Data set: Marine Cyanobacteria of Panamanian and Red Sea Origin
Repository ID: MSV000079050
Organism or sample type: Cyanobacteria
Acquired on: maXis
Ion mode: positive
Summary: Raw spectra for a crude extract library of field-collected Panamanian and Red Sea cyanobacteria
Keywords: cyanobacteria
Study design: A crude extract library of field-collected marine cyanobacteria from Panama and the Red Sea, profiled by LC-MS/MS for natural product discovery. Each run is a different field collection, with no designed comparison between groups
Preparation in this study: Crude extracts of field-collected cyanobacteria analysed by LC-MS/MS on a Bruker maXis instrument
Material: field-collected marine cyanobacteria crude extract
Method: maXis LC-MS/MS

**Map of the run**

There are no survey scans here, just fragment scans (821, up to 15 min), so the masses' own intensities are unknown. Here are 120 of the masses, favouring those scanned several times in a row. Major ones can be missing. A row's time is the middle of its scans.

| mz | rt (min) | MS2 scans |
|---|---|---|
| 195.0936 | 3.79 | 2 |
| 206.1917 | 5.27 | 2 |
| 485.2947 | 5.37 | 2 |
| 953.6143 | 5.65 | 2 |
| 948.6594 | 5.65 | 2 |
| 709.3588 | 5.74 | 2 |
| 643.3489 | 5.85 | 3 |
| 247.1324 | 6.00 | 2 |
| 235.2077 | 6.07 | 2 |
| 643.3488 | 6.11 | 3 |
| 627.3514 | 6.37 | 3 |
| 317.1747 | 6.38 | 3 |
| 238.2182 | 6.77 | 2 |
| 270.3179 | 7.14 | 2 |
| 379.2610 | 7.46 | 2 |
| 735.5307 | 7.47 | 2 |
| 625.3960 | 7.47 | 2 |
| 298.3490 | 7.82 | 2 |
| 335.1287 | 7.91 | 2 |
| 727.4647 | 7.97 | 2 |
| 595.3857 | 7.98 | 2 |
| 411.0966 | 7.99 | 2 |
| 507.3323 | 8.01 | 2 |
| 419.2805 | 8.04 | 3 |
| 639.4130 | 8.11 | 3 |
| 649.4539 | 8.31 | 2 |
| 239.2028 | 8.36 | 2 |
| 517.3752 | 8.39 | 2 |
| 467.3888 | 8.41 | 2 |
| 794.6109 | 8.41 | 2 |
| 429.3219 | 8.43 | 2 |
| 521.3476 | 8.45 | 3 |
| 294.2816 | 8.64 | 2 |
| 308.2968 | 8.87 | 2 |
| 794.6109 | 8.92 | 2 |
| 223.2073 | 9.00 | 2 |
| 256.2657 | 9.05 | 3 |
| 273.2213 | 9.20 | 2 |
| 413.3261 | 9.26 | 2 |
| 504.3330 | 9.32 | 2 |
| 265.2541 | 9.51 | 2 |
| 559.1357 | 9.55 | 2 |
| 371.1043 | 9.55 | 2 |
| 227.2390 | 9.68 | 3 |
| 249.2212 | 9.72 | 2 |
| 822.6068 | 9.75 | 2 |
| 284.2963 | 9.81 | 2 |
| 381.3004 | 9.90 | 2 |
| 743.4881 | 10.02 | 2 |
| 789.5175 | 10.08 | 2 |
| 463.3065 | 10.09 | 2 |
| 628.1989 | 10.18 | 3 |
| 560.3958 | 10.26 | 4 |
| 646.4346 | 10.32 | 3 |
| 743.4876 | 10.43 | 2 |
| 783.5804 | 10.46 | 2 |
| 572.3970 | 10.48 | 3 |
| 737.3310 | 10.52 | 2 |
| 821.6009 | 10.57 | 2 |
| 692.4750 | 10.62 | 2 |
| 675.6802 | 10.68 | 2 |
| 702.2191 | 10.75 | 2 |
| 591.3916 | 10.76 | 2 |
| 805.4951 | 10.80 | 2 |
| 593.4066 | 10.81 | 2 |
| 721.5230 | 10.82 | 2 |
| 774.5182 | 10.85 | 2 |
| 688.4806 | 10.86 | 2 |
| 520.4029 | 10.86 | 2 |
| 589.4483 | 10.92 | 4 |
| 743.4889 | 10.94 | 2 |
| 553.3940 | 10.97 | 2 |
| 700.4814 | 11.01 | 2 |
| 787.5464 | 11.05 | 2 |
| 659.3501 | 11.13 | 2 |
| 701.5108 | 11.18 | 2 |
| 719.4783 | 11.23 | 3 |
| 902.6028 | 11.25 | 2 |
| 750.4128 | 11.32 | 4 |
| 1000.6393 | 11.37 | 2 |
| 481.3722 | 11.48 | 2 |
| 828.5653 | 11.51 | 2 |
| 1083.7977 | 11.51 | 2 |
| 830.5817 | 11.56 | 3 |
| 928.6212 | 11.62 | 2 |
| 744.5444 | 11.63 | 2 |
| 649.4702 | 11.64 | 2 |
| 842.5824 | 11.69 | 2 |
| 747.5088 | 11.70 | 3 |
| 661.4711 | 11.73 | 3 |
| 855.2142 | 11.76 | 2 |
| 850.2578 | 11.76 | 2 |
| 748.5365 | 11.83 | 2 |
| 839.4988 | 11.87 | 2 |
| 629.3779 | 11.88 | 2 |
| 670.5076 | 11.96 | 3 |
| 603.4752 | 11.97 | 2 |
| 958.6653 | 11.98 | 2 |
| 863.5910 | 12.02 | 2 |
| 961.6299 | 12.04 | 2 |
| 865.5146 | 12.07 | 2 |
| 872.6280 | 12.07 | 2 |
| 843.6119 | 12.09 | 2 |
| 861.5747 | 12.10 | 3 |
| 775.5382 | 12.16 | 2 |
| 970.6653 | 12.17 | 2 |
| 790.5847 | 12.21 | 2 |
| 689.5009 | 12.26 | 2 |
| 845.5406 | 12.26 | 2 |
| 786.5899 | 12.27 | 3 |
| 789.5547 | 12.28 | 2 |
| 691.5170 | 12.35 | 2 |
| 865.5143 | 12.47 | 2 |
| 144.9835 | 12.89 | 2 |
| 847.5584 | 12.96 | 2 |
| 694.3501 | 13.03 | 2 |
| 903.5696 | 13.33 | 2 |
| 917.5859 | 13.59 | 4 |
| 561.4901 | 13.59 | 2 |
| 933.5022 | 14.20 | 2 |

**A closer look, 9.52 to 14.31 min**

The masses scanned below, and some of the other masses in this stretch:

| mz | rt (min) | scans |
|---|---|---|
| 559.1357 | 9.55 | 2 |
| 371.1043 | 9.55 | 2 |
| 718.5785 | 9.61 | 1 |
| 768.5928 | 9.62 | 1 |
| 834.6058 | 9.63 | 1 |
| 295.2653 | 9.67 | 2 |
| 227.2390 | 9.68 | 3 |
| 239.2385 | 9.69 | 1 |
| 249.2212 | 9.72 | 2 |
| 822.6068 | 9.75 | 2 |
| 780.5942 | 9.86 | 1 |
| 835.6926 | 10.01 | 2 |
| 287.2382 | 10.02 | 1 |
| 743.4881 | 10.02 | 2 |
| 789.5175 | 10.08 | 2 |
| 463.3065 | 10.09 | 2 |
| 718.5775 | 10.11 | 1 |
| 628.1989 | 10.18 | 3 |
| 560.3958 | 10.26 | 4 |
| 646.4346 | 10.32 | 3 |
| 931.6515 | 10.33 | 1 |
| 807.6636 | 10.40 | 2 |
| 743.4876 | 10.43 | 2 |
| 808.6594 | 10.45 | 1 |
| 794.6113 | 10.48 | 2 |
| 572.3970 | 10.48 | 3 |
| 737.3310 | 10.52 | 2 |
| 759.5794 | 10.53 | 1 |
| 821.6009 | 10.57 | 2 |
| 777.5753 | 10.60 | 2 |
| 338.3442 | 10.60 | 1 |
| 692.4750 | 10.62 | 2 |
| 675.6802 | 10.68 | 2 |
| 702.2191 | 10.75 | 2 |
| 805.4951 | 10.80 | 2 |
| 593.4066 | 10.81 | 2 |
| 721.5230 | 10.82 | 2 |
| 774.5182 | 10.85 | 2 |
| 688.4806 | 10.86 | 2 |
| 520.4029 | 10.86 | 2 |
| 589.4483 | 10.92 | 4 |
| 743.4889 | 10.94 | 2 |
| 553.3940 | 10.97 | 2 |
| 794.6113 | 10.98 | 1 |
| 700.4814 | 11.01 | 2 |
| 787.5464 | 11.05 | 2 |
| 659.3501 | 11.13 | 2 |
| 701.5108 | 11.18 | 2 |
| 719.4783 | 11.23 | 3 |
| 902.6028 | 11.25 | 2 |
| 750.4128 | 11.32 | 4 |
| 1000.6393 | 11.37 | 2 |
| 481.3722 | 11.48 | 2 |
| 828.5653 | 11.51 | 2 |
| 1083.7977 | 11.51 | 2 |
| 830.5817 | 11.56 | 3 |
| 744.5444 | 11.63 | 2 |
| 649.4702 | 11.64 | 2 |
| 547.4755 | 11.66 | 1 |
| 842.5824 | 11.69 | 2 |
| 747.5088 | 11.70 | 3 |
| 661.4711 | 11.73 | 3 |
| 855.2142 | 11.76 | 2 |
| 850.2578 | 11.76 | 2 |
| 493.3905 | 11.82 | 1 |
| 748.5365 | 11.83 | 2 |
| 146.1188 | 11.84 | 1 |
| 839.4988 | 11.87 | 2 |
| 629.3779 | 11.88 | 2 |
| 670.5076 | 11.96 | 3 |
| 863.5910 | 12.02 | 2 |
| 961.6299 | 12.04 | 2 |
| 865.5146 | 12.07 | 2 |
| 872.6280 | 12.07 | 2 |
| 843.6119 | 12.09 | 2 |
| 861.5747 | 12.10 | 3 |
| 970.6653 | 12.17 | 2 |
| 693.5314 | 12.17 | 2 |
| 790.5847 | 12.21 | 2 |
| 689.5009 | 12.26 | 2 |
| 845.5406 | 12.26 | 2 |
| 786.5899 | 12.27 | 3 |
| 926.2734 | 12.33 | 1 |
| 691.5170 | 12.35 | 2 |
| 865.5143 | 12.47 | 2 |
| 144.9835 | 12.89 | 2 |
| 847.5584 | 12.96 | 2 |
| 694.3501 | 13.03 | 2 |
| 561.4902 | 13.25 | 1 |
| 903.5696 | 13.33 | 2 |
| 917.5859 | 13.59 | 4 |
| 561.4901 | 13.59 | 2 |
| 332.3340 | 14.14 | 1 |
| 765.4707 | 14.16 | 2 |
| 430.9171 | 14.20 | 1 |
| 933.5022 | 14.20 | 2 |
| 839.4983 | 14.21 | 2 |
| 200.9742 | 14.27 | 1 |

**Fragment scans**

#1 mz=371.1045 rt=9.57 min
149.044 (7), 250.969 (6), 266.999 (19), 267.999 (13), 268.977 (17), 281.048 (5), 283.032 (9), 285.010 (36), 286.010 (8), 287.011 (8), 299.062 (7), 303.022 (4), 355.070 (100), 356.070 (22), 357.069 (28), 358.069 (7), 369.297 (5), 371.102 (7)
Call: Likely siloxane background ion.

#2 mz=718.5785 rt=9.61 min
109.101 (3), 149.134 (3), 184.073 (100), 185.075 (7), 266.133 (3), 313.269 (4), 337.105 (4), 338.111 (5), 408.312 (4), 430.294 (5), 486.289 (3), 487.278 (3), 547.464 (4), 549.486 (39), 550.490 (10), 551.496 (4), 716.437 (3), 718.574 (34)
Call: Likely the lipid PC O-32:1 (C40H80NO7P, [M+H]+).
Fragment ions:
184.073 = C5H15NO4P+
430.294 = C19H45NO7P+
549.486 = C35H65O4+
718.574 = C40H81NO7P+ (precursor)

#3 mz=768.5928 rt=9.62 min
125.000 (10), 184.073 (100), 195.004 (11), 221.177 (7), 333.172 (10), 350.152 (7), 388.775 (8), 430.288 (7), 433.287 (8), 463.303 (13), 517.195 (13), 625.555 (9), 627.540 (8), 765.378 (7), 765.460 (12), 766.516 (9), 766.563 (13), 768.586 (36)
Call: Ion formula probably C44H83NO7P+. Class: Glycerophospholipids.
Fragment ions:
125.000 = C2H6O4P+
184.073 = C5H15NO4P+
195.004 = C5H8O6P+
221.177 = C11H25O4+
430.288 = C19H45NO7P+
625.555 = C42H73O3+
627.540 = C41H71O4+
768.586 = C44H83NO7P+ (precursor)

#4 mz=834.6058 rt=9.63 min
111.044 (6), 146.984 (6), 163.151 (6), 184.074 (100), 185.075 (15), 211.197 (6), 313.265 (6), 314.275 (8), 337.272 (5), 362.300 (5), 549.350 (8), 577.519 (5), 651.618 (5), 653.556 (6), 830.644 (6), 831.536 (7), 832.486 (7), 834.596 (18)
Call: Likely the lipid PC 40:6 (C48H84NO8P, [M+H]+).
Fragment ions:
111.044 = C6H7O2+
146.984 = C4H4O4P+
337.272 = C21H37O3+
549.350 = C28H54O8P+
577.519 = C37H69O4+
834.596 = C48H85NO8P+ (precursor)

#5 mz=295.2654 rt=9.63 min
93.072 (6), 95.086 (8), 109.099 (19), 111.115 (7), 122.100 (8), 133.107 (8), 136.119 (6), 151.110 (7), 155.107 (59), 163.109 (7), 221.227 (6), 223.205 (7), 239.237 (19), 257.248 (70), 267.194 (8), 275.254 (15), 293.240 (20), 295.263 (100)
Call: Ion formula probably C19H35O2+.
Fragment ions:
93.072 = C7H9+
95.086 = C7H11+
109.099 = C8H13+
155.107 = C9H15O2+
221.227 = C16H29+ (loss of C3H6O2)
223.205 = C15H27O+ (loss of C4H8O)
239.237 = C16H31O+ (loss of C3H4O)
257.248 = C16H33O2+ (loss of C3H2)
295.263 = C19H35O2+ (precursor)
Candidates for C19H34O2 [M+H]+, with the chance of each:
0.10 Sterculic acid, CCCCCCCCC1=C(CCCCCCCC(=O)O)C1
0.90 none of these

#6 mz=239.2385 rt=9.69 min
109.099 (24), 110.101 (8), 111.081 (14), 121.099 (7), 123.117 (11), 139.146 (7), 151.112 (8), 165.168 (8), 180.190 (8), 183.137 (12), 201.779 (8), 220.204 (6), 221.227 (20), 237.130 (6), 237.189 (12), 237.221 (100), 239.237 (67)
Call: Ion formula probably C16H31O+.

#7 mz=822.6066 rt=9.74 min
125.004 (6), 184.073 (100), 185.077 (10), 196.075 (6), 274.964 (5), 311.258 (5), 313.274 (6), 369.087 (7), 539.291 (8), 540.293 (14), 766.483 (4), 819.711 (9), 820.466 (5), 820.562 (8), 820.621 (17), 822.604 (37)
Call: Ion formula probably C47H85NO8P+.
Fragment ions:
184.073 = C5H15NO4P+
311.258 = C19H35O3+
313.274 = C19H37O3+
822.604 = C47H85NO8P+ (precursor)

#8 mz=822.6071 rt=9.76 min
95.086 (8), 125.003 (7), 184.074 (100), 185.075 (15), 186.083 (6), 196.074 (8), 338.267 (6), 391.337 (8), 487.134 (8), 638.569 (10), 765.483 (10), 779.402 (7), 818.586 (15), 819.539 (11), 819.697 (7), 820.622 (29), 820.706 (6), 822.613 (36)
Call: Ion formula probably C47H85NO8P+.
Fragment ions:
95.086 = C7H11+
338.267 = C20H36NO3+

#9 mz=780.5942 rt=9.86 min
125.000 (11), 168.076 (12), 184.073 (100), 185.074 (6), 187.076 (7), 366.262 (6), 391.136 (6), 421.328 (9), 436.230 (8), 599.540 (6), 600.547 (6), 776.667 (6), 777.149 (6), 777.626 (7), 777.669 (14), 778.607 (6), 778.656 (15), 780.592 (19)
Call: Ion formula probably C45H83NO7P+.
Fragment ions:
125.000 = C2H6O4P+
184.073 = C5H15NO4P+
187.076 = C12H11O2+
366.262 = C21H36NO4+
599.540 = C40H71O3+
780.592 = C45H83NO7P+ (precursor)

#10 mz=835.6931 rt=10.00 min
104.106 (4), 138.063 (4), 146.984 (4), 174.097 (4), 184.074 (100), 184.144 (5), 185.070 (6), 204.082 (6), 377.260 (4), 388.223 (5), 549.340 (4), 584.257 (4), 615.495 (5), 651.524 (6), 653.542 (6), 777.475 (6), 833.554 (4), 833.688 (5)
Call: Ion formula probably C46H96N2O8P+.
Fragment ions:
146.984 = C4H4O4P+
204.082 = C15H10N+
653.542 = C36H78O7P+

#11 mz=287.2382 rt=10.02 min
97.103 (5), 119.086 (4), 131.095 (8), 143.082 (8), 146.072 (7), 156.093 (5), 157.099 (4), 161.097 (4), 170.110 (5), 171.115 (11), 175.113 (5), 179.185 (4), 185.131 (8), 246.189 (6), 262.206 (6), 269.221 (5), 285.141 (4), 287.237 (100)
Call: Ion formula probably C20H31O+. A better scan would help confirm this.

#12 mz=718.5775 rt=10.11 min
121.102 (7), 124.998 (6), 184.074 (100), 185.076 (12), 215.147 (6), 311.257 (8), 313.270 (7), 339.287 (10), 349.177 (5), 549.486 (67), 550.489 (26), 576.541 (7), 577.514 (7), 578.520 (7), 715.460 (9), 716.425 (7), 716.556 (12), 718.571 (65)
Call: Likely the lipid PC O-32:1 (C40H80NO7P, [M+H]+).
Fragment ions:
121.102 = C9H13+
184.074 = C5H15NO4P+
311.257 = C19H35O3+
339.287 = C21H39O3+
549.486 = C35H65O4+
718.571 = C40H81NO7P+ (precursor)

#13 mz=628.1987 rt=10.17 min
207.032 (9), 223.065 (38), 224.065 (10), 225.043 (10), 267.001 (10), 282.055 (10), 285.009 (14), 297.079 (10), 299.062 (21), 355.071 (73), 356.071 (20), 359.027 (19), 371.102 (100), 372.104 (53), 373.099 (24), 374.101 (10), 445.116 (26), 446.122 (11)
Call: Likely siloxane background ion.

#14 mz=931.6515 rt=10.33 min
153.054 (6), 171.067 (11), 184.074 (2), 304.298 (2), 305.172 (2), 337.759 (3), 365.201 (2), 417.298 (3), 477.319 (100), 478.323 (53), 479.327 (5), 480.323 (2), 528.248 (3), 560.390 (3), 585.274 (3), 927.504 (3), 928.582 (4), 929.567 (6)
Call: Ion formula probably C52H92NaO12+.

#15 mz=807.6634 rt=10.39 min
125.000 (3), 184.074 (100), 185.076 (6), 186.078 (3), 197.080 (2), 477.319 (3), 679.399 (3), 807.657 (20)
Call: The ion is C44H92N2O8P+. Class: Glycerophospholipids.

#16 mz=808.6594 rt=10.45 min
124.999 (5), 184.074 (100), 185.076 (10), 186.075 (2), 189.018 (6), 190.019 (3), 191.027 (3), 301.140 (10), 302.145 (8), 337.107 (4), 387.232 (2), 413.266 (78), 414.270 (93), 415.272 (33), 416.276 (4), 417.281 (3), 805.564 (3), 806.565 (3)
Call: Ion formula probably C44H92N2O8P+. Class: Glycerophospholipids. The selected precursor is its M+1 isotope peak.

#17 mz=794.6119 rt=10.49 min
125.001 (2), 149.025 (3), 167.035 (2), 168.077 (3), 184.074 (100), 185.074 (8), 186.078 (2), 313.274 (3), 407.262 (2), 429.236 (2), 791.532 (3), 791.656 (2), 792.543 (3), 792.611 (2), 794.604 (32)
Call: Likely formula C46H84NO7P ([M+H]+, ion C46H85NO7P+). Class: Glycerophospholipids.

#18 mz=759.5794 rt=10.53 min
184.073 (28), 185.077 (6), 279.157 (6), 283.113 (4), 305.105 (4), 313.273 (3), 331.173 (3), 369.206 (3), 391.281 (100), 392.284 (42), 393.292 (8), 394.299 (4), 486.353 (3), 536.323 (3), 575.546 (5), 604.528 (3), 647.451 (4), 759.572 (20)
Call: Ion formula probably C44H80NaO8+.
Fragment ions:
575.546 = C38H71O3+
759.572 = C44H80NaO8+ (precursor)

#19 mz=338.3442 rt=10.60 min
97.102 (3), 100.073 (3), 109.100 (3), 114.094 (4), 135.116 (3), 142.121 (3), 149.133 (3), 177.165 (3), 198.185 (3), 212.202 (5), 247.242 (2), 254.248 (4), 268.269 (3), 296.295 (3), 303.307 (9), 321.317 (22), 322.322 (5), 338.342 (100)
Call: A weak lead: FA 22:1 amide, C22H43NO, [M+H]+.
Fragment ions:
97.102 = C7H13+
109.100 = C8H13+
135.116 = C10H15+
142.121 = C8H16NO+
149.133 = C11H17+
177.165 = C13H21+
198.185 = C12H24NO+
212.202 = C13H26NO+
254.248 = C16H32NO+ (loss of C6H12)
296.295 = C19H38NO+ (loss of C3H6)
303.307 = C22H39+ (loss of H2O + NH3)
321.317 = C22H41O+ (loss of NH3)
338.342 = C22H44NO+ (precursor)

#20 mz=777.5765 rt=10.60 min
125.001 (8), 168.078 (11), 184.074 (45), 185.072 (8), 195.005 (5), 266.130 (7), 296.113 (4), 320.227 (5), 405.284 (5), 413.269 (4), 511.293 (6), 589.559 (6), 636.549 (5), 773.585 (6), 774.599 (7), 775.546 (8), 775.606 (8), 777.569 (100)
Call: Ion formula probably C41H82N2O9P+.
Fragment ions:
125.001 = C2H6O4P+
168.078 = C5H15NO3P+
296.113 = C14H18NO6+
777.569 = C41H82N2O9P+ (precursor)

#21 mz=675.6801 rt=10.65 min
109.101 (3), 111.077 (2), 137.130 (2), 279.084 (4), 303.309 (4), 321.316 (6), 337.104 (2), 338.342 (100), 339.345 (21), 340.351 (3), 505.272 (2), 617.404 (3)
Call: Appears at about the same time as scan 19, and the two masses fit one molecule, C22H43NO, as [M+H]+ there and [2M+H]+ here. So this ion is probably C44H87N2O2+.
Fragment ions:
321.316 = C22H41O+
338.342 = C22H44NO+

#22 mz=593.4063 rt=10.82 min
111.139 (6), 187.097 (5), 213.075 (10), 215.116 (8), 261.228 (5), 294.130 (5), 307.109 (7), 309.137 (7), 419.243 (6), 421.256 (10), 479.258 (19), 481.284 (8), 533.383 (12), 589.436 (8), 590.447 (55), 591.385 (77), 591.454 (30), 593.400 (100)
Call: Ion formula probably C32H58NaO8+.

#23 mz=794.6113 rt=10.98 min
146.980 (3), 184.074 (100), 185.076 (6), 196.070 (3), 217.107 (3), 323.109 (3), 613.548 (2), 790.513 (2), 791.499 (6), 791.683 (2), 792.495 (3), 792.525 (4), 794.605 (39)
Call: Likely the lipid PC O-38:5 (C46H84NO7P, [M+H]+).

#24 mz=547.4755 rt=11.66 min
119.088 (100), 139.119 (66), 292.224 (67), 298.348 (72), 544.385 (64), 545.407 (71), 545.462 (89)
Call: Ion formula probably C35H63O4+. Another ion of the same compound would help confirm this. Some main peaks are unassigned, so the spectrum may be mixed.

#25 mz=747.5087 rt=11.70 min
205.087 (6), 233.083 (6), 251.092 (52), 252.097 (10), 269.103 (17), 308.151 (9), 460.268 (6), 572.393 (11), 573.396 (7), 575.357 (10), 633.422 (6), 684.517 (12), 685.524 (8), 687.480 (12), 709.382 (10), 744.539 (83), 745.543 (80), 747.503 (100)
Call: Ion formula probably C41H72NaO10+.

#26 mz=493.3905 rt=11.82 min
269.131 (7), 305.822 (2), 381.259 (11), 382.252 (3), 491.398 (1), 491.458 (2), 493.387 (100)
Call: Likely formula C28H54O5 ([M+Na]+, ion C28H54NaO5+).

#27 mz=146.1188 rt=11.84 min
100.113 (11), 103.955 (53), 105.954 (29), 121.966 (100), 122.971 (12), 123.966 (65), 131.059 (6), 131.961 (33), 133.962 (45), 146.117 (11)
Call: Likely inorganic or metal-containing ion.

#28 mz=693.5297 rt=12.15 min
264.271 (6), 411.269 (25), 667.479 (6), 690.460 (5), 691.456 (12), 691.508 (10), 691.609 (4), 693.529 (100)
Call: Ion formula probably C41H73O8+. Another ion of the same compound would help confirm this.

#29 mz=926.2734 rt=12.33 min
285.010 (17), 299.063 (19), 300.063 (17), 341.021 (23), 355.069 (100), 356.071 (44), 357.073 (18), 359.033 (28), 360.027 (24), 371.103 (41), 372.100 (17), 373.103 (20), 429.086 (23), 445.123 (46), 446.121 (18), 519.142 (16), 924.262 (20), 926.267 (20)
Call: Likely siloxane background ion.

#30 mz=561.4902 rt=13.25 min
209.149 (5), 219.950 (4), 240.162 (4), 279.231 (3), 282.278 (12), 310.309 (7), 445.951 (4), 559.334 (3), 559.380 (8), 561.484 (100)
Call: Ion formula probably C34H66NaO4+. Another ion of the same compound would help confirm this.

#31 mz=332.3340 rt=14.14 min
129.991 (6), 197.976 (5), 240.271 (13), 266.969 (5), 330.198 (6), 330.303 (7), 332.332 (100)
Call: [M]+ of C23H42N; a weak lead is Benzyl-dimethyl-tetradecylammonium, CCCCCCCCCCCCCC[N+](C)(C)Cc1ccccc1 or something close to it.

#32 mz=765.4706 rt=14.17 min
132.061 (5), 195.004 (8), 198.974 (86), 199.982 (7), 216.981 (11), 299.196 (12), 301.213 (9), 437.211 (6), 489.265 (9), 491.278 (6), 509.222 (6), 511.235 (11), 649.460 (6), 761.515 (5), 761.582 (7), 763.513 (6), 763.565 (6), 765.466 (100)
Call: Ion formula probably C40H71NaO10P+.

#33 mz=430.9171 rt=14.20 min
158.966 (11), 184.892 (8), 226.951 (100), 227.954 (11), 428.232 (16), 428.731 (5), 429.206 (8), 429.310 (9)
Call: Likely salt cluster ion.

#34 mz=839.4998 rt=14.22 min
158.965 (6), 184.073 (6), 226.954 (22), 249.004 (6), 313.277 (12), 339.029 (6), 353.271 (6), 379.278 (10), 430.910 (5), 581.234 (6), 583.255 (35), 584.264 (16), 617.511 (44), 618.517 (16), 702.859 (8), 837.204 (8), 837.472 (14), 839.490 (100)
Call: Ion formula probably C47H77KO8P+. Another ion of the same compound would help confirm this.
Fragment ions:
313.277 = C19H37O3+
583.255 = C31H45KO6P+
839.490 = C47H77KO8P+ (precursor)

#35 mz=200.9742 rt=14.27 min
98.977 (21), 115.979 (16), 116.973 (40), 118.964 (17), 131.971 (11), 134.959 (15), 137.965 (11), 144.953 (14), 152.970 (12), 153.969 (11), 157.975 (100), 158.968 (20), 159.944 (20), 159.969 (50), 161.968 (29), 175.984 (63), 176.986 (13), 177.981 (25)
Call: Likely inorganic or metal-containing ion.

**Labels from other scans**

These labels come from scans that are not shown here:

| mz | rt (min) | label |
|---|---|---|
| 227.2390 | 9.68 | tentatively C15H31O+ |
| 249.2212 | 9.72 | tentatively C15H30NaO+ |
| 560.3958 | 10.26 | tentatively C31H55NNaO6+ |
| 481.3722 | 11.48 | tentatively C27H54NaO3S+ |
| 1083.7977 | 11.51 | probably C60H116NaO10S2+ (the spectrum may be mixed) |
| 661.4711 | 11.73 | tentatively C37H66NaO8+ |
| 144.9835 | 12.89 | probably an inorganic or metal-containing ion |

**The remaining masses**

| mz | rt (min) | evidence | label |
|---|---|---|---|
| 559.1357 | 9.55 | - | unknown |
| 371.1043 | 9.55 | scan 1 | probably a siloxane background ion |
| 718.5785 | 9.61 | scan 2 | likely PC O-32:1, C40H80NO7P [M+H]+ |
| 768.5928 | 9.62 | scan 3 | tentatively C44H83NO7P+ |
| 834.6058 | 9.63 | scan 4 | likely PC 40:6, C48H84NO8P [M+H]+ |
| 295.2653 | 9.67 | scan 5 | tentatively C19H35O2+ |
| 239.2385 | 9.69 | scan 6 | tentatively C16H31O+ |
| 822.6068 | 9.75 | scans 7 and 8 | tentatively C47H85NO8P+ |
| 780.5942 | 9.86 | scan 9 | tentatively C45H83NO7P+ |
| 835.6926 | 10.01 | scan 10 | tentatively C46H96N2O8P+ |
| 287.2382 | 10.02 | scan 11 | tentatively C20H31O+ |
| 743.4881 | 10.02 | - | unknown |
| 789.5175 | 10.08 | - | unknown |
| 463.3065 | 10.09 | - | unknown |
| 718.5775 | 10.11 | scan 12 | likely PC O-32:1, C40H80NO7P [M+H]+ |
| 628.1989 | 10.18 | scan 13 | probably a siloxane background ion |
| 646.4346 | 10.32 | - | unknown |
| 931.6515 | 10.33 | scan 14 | tentatively C52H92NaO12+ |
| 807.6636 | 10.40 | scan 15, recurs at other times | C44H92N2O8P+ (perhaps background, or a peak's tail) |
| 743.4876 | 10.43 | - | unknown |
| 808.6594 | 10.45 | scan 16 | perhaps an isotope peak of C44H92N2O8P+ |
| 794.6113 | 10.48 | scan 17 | probably C46H84NO7P [M+H]+ |
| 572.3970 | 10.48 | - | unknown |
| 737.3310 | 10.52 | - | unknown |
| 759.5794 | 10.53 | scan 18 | tentatively C44H80NaO8+ |
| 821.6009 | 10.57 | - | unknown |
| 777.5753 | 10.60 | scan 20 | tentatively C41H82N2O9P+ |
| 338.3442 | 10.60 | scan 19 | tentatively FA 22:1 amide, C22H43NO [M+H]+, usually a lab contaminant |
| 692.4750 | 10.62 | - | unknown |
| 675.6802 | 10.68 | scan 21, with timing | probably [2M+H]+ of the molecule that gives 338.3442 (tentatively FA 22:1 amide), usually a lab contaminant |
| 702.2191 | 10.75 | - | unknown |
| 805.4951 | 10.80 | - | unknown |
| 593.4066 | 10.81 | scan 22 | tentatively C32H58NaO8+ |
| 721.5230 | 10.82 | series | probably a PEG-type polymer or detergent, one of a series with steps of C2H4O |
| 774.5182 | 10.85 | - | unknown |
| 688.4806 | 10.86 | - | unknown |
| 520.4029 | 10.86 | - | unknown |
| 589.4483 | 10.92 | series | probably a PEG-type polymer or detergent, one of a series with steps of C2H4O |
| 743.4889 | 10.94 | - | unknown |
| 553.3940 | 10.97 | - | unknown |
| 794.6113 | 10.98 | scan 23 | likely PC O-38:5, C46H84NO7P [M+H]+ |
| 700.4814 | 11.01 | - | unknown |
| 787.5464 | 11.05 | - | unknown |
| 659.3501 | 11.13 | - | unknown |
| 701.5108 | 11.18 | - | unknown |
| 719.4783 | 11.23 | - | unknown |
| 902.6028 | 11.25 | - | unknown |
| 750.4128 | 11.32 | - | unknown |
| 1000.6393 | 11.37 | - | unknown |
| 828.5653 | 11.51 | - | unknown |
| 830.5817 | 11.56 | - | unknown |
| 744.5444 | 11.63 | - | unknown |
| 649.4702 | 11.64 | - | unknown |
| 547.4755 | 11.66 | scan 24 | tentatively C35H63O4+ (the spectrum may be mixed) |
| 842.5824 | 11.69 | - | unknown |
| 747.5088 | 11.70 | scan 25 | tentatively C41H72NaO10+ |
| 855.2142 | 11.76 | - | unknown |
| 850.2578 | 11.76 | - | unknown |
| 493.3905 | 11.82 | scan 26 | probably C28H54O5 [M+Na]+ |
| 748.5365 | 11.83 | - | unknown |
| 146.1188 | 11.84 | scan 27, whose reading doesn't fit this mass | unknown |
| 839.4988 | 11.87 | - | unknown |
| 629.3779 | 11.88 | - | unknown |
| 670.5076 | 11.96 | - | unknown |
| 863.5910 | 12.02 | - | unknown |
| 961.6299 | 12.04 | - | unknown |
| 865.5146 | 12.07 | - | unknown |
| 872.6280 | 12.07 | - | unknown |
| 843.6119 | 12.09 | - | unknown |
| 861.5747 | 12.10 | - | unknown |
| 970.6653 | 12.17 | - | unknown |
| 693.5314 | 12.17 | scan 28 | tentatively C41H73O8+ |
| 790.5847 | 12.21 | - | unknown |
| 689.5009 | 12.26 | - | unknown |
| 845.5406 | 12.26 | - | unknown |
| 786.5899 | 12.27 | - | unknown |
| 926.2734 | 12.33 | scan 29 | probably a siloxane background ion |
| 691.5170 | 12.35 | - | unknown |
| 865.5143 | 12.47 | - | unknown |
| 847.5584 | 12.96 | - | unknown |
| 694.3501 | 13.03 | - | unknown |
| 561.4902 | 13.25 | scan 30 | tentatively C34H66NaO4+ |
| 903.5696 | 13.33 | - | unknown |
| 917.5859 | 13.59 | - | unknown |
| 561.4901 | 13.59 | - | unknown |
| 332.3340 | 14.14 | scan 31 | tentatively Benzyl-dimethyl-tetradecylammonium or an isomer, C23H42N [M]+, usually a lab contaminant |
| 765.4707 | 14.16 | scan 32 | tentatively C40H71NaO10P+ |
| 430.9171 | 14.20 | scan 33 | probably a salt cluster ion |
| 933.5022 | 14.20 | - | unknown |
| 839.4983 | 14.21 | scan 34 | tentatively C47H77KO8P+ |
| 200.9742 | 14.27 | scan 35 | probably an inorganic or metal-containing ion |

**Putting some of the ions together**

- At 10.60 min, 2 masses probably come from one molecule, tentatively FA 22:1 amide (C22H43NO), usually a lab contaminant: 338.3442 [M+H]+ and 675.6802 [2M+H]+.